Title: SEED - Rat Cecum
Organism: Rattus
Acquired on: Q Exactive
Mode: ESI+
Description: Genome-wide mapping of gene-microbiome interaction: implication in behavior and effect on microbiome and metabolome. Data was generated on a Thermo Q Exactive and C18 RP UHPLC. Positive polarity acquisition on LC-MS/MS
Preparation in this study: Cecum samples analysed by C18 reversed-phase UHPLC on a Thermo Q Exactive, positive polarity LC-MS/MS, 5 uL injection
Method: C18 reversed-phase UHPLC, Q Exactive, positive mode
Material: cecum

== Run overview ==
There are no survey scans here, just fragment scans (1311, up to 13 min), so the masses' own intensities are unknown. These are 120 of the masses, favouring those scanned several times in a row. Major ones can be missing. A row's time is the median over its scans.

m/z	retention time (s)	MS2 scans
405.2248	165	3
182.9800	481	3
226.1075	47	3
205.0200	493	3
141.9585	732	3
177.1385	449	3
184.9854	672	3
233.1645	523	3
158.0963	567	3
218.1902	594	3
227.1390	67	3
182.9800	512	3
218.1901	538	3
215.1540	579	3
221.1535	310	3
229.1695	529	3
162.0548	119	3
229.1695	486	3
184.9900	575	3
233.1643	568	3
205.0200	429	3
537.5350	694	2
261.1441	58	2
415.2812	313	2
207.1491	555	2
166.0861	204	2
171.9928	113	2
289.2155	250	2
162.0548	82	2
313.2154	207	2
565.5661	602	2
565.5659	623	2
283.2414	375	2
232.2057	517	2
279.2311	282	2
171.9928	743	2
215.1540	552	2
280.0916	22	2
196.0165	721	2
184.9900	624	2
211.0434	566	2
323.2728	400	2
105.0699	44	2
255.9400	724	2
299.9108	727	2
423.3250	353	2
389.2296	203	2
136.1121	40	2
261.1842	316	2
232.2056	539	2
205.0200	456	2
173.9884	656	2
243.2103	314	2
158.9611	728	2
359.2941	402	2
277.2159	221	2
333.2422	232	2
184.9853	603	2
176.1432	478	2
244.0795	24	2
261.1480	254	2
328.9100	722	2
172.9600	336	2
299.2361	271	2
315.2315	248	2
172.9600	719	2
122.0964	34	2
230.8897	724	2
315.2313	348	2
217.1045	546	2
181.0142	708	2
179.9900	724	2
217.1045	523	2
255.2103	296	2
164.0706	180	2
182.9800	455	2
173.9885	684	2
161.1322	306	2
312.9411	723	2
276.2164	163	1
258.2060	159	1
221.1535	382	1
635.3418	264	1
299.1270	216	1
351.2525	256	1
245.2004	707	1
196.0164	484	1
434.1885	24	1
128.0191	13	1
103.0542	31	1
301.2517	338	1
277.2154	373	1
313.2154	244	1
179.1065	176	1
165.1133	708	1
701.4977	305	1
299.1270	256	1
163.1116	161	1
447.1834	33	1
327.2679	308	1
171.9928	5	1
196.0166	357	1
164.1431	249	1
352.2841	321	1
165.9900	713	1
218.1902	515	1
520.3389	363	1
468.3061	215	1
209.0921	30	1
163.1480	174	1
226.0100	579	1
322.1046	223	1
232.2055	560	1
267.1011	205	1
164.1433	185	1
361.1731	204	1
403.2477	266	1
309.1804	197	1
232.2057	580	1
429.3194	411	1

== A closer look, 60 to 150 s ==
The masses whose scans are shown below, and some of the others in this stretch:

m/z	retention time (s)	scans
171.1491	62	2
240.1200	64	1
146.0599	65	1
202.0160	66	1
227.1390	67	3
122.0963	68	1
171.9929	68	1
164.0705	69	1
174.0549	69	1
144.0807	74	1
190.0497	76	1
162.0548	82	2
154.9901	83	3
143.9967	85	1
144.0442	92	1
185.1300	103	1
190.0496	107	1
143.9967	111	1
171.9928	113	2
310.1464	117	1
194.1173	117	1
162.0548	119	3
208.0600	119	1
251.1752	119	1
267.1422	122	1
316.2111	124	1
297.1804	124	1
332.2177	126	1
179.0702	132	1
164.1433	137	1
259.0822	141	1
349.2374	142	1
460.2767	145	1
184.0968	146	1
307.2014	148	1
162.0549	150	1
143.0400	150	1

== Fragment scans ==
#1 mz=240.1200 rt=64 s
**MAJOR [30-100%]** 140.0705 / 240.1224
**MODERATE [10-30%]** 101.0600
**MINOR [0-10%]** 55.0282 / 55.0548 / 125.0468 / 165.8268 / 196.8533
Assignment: C12H18NO4+; most likely C12H17NO4 as [M+H]+. No structure assigned. Estimated probability 0.75.

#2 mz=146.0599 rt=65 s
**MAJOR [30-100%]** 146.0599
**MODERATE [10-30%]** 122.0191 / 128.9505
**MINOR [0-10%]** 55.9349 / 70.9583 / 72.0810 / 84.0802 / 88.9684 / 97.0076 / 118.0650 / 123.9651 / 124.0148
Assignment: Tentative composition C9H8NO+. A better scan would help confirm this.

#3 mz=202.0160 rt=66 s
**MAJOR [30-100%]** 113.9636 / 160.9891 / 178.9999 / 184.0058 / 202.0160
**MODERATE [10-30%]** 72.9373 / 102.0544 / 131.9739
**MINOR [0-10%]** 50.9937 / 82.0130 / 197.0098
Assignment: Reads as iron adduct ion (FeC6H12NO3+). Estimated probability 0.88.

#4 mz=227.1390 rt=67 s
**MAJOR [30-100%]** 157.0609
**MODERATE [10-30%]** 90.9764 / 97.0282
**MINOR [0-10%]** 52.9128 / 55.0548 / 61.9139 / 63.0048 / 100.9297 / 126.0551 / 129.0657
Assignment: [M+H]+ of C11H18N2O3; best candidate, uncertain: pentobarbital, CCCC(C)C1(CC)C(=O)NC(=O)NC1=O. Estimated probability 0.60.
Possible structures for C11H18N2O3 [M+H]+ (probability): pentobarbital, CCCC(C)C1(CC)C(=O)NC(=O)NC1=O: 0.60; Amobarbital, CCC1(CCC(C)C)C(=O)N=C(O)NC1=O: 0.14; 5-ethyl-5-pentan-3-yl-1,3-diazinane-2,4,6-trione, CCC(CC)C1(CC)C(=O)NC(=O)NC1=O: 0.08; other: 0.18

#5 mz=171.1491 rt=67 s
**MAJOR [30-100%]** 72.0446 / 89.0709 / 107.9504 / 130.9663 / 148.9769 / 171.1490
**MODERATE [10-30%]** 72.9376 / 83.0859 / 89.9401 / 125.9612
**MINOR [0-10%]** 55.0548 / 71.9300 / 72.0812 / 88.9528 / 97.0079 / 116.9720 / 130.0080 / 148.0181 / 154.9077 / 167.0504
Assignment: Tentative composition C9H19N2O+. Some main peaks are unassigned, so the spectrum may be mixed.

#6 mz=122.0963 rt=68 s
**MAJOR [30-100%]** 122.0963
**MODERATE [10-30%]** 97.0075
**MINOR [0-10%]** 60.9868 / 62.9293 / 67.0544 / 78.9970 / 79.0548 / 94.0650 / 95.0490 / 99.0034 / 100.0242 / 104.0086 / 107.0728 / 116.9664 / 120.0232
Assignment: Tentative composition C8H12N+.

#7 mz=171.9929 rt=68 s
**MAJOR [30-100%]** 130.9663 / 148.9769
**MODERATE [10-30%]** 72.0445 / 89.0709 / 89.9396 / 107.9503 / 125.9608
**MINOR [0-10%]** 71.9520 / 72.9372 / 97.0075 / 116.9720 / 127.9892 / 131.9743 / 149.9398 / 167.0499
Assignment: Likely inorganic or metal-containing ion. Estimated probability 0.80.

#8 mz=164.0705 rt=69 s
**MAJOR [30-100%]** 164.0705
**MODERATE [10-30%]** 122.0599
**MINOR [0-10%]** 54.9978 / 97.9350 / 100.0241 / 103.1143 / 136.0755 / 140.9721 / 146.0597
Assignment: C9H10NO2+; most likely C9H9NO2 as [M+H]+. No structure assigned. Estimated probability 0.81.
Possible structures for C9H9NO2 [M+H]+ (probability): 7-Hydroxy-3,4-dihydrocarbostyril, O=C1CCc2ccc(O)cc2N1: 0.08; O=C1CCc2cc(O)ccc2N1: 0.03; O=C1CCc2cccc(O)c2N1: 0.03; other: 0.86

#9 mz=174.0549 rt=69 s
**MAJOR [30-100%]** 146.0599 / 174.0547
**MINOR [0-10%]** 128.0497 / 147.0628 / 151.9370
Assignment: [M+H]+ of C10H7NO2, probably 2-quinolinecarboxylic acid, O=C(O)c1ccc2ccccc2n1. Estimated probability 0.71.
Possible structures for C10H7NO2 [M+H]+ (probability): 2-quinolinecarboxylic acid, O=C(O)c1ccc2ccccc2n1: 0.71; other: 0.29

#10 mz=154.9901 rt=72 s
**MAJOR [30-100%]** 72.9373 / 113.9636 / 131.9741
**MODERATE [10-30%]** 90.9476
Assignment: Likely inorganic or metal-containing ion. Estimated probability 0.80.

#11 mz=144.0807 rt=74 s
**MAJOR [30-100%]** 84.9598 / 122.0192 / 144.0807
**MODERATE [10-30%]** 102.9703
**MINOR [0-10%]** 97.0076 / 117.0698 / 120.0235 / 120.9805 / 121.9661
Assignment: Likely inorganic or metal-containing ion. A better scan would help confirm this. Estimated probability 0.78.

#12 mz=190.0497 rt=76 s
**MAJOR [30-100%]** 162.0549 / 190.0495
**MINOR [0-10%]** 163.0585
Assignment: C10H8NO3+; most likely C10H7NO3 as [M+H]+. No structure assigned. Estimated probability 0.89.
Possible structures for C10H7NO3 [M+H]+ (probability): Kynurenic acid, O=C(O)c1cc(=O)c2ccccc2[nH]1: 0.38; (8-hydroxyquinolin-2-yl) formate, O=COc1ccc2cccc(O)c2n1: 0.07; 8-hydroxy-2-quinolinecarboxylic acid, O=C(O)c1ccc2cccc(O)c2n1: 0.03; other: 0.52

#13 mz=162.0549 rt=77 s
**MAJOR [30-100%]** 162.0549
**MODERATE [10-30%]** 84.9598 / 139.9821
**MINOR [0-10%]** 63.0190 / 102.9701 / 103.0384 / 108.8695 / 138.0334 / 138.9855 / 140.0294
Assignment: Tentative composition C9H8NO2+. May be an in-source fragment.

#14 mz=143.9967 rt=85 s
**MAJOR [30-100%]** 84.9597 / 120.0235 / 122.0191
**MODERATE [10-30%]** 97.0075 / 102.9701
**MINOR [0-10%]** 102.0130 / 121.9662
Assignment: Likely inorganic or metal-containing ion. A better scan would help confirm this. Estimated probability 0.78.

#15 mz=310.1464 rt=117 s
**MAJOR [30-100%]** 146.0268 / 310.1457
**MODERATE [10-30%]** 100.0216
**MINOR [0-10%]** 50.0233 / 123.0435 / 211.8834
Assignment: Tentative composition C16H24NO3S+. Estimated probability 0.56.

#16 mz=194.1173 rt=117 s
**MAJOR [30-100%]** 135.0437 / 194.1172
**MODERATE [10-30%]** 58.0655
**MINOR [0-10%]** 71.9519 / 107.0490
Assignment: [M]+ of C11H16NO2; best candidate, uncertain: (4-carboxyphenyl)methyl-trimethylazanium, C[N+](C)(C)Cc1ccc(C(=O)O)cc1. Estimated probability 0.58.
Possible structures for C11H16NO2 [M]+ (probability): (4-carboxyphenyl)methyl-trimethylazanium, C[N+](C)(C)Cc1ccc(C(=O)O)cc1: 0.58; (3-carboxyphenyl)methyl-trimethylazanium, C[N+](C)(C)Cc1cccc(C(=O)O)c1: 0.06; other: 0.36

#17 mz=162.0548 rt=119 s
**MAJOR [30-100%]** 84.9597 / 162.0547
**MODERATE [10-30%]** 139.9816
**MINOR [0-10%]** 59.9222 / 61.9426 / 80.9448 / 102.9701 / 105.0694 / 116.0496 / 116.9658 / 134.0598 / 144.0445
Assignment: Tentative composition C9H8NO2+.

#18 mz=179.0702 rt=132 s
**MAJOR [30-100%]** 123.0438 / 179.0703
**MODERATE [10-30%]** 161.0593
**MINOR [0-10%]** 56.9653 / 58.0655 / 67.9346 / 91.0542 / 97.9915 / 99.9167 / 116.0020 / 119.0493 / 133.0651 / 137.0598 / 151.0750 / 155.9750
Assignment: C10H11O3+; most likely C10H10O3 as [M+H]+. No structure assigned. Estimated probability 0.92.
Possible structures for C10H10O3 [M+H]+ (probability): 5,6-dihydroxy-2-methyl-2,3-dihydroinden-1-one, CC1Cc2cc(O)c(O)cc2C1=O: 0.17; 3-(3,4-dihydroxyphenyl)-2-methylprop-2-enal, CC(C=O)=Cc1ccc(O)c(O)c1: 0.04; 6,7-dihydroxy-3,4-dihydro-2H-naphthalen-1-one, O=C1CCCc2cc(O)c(O)cc21: 0.03; other: 0.76

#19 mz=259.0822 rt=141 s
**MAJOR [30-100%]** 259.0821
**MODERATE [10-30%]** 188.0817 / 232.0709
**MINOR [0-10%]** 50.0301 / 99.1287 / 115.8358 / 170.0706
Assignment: C12H11N4O3+; most likely C12H10N4O3 as [M+H]+. No structure assigned. Estimated probability 0.96. Likely class: Pteridines and derivatives.
Possible structures for C12H10N4O3 [M+H]+ (probability): 8-methoxy-7-methyl-1H-benzo[g]pteridine-2,4-dione, COc1cc2nc3[nH]c(=O)[nH]c(=O)c3nc2cc1C: 0.09; 11-hydroxylumichrome, Cc1cc2nc3[nH]c(=O)[nH]c(=O)c3nc2cc1CO: 0.07; other: 0.84

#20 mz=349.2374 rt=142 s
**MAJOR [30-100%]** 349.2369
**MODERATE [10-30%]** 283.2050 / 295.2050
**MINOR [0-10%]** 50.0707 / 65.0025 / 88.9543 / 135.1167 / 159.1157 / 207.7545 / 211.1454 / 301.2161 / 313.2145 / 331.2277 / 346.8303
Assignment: The ion is C21H33O4+. Estimated probability 0.96.

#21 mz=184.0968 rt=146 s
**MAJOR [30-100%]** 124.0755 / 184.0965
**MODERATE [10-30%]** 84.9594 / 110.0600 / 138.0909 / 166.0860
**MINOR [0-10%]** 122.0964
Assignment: C9H14NO3+; most likely C9H13NO3 as [M+H]+. No structure assigned. Estimated probability 0.91.
Possible structures for C9H13NO3 [M+H]+ (probability): CC1(C)OC(=O)C2C(=O)NCCC21: 0.07; O=C(O)CC12CCCN1C(=O)CC2 (in silico): 0.04; other: 0.89

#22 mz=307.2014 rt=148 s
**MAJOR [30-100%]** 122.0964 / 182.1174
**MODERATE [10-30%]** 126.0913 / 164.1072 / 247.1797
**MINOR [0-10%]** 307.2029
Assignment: Tentative composition C17H27N2O3+. Estimated probability 0.51.

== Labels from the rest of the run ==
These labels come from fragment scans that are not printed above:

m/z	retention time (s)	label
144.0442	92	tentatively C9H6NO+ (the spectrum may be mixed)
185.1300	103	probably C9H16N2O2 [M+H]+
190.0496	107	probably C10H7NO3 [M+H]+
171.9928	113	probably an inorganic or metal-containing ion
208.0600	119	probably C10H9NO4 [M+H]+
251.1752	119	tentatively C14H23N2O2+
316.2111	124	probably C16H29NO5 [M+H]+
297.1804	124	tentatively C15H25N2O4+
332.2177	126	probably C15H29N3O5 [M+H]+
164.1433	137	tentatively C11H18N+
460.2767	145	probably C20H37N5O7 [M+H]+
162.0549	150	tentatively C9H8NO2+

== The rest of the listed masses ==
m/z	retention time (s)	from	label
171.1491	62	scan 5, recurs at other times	tentatively C9H19N2O+ (the spectrum may be mixed) (perhaps background, or a peak's tail)
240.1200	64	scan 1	probably C12H17NO4 [M+H]+
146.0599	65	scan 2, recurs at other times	tentatively C9H8NO+ (perhaps background, or a peak's tail)
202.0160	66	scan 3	probably an iron adduct ion
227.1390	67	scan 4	tentatively pentobarbital, C11H18N2O3 [M+H]+
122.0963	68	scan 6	tentatively C8H12N+
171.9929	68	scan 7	probably an inorganic or metal-containing ion
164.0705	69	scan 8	probably C9H9NO2 [M+H]+
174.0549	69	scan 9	likely 2-quinolinecarboxylic acid, C10H7NO2 [M+H]+
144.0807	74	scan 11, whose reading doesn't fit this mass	no label
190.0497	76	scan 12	probably C10H7NO3 [M+H]+
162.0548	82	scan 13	tentatively C9H8NO2+
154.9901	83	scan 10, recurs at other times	probably an inorganic or metal-containing ion (perhaps background, or a peak's tail)
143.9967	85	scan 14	probably an inorganic or metal-containing ion
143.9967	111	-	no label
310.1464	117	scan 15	tentatively C16H24NO3S+
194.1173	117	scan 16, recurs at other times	tentatively (4-carboxyphenyl)methyl-trimethylazanium, C11H16NO2 [M]+, usually a lab contaminant (perhaps background, or a peak's tail)
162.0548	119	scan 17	tentatively C9H8NO2+
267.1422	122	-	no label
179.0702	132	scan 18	probably C10H10O3 [M+H]+
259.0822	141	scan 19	probably C12H10N4O3 [M+H]+
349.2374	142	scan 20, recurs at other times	C21H33O4+ (perhaps background, or a peak's tail)
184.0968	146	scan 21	probably C9H13NO3 [M+H]+
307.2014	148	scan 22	tentatively C17H27N2O3+
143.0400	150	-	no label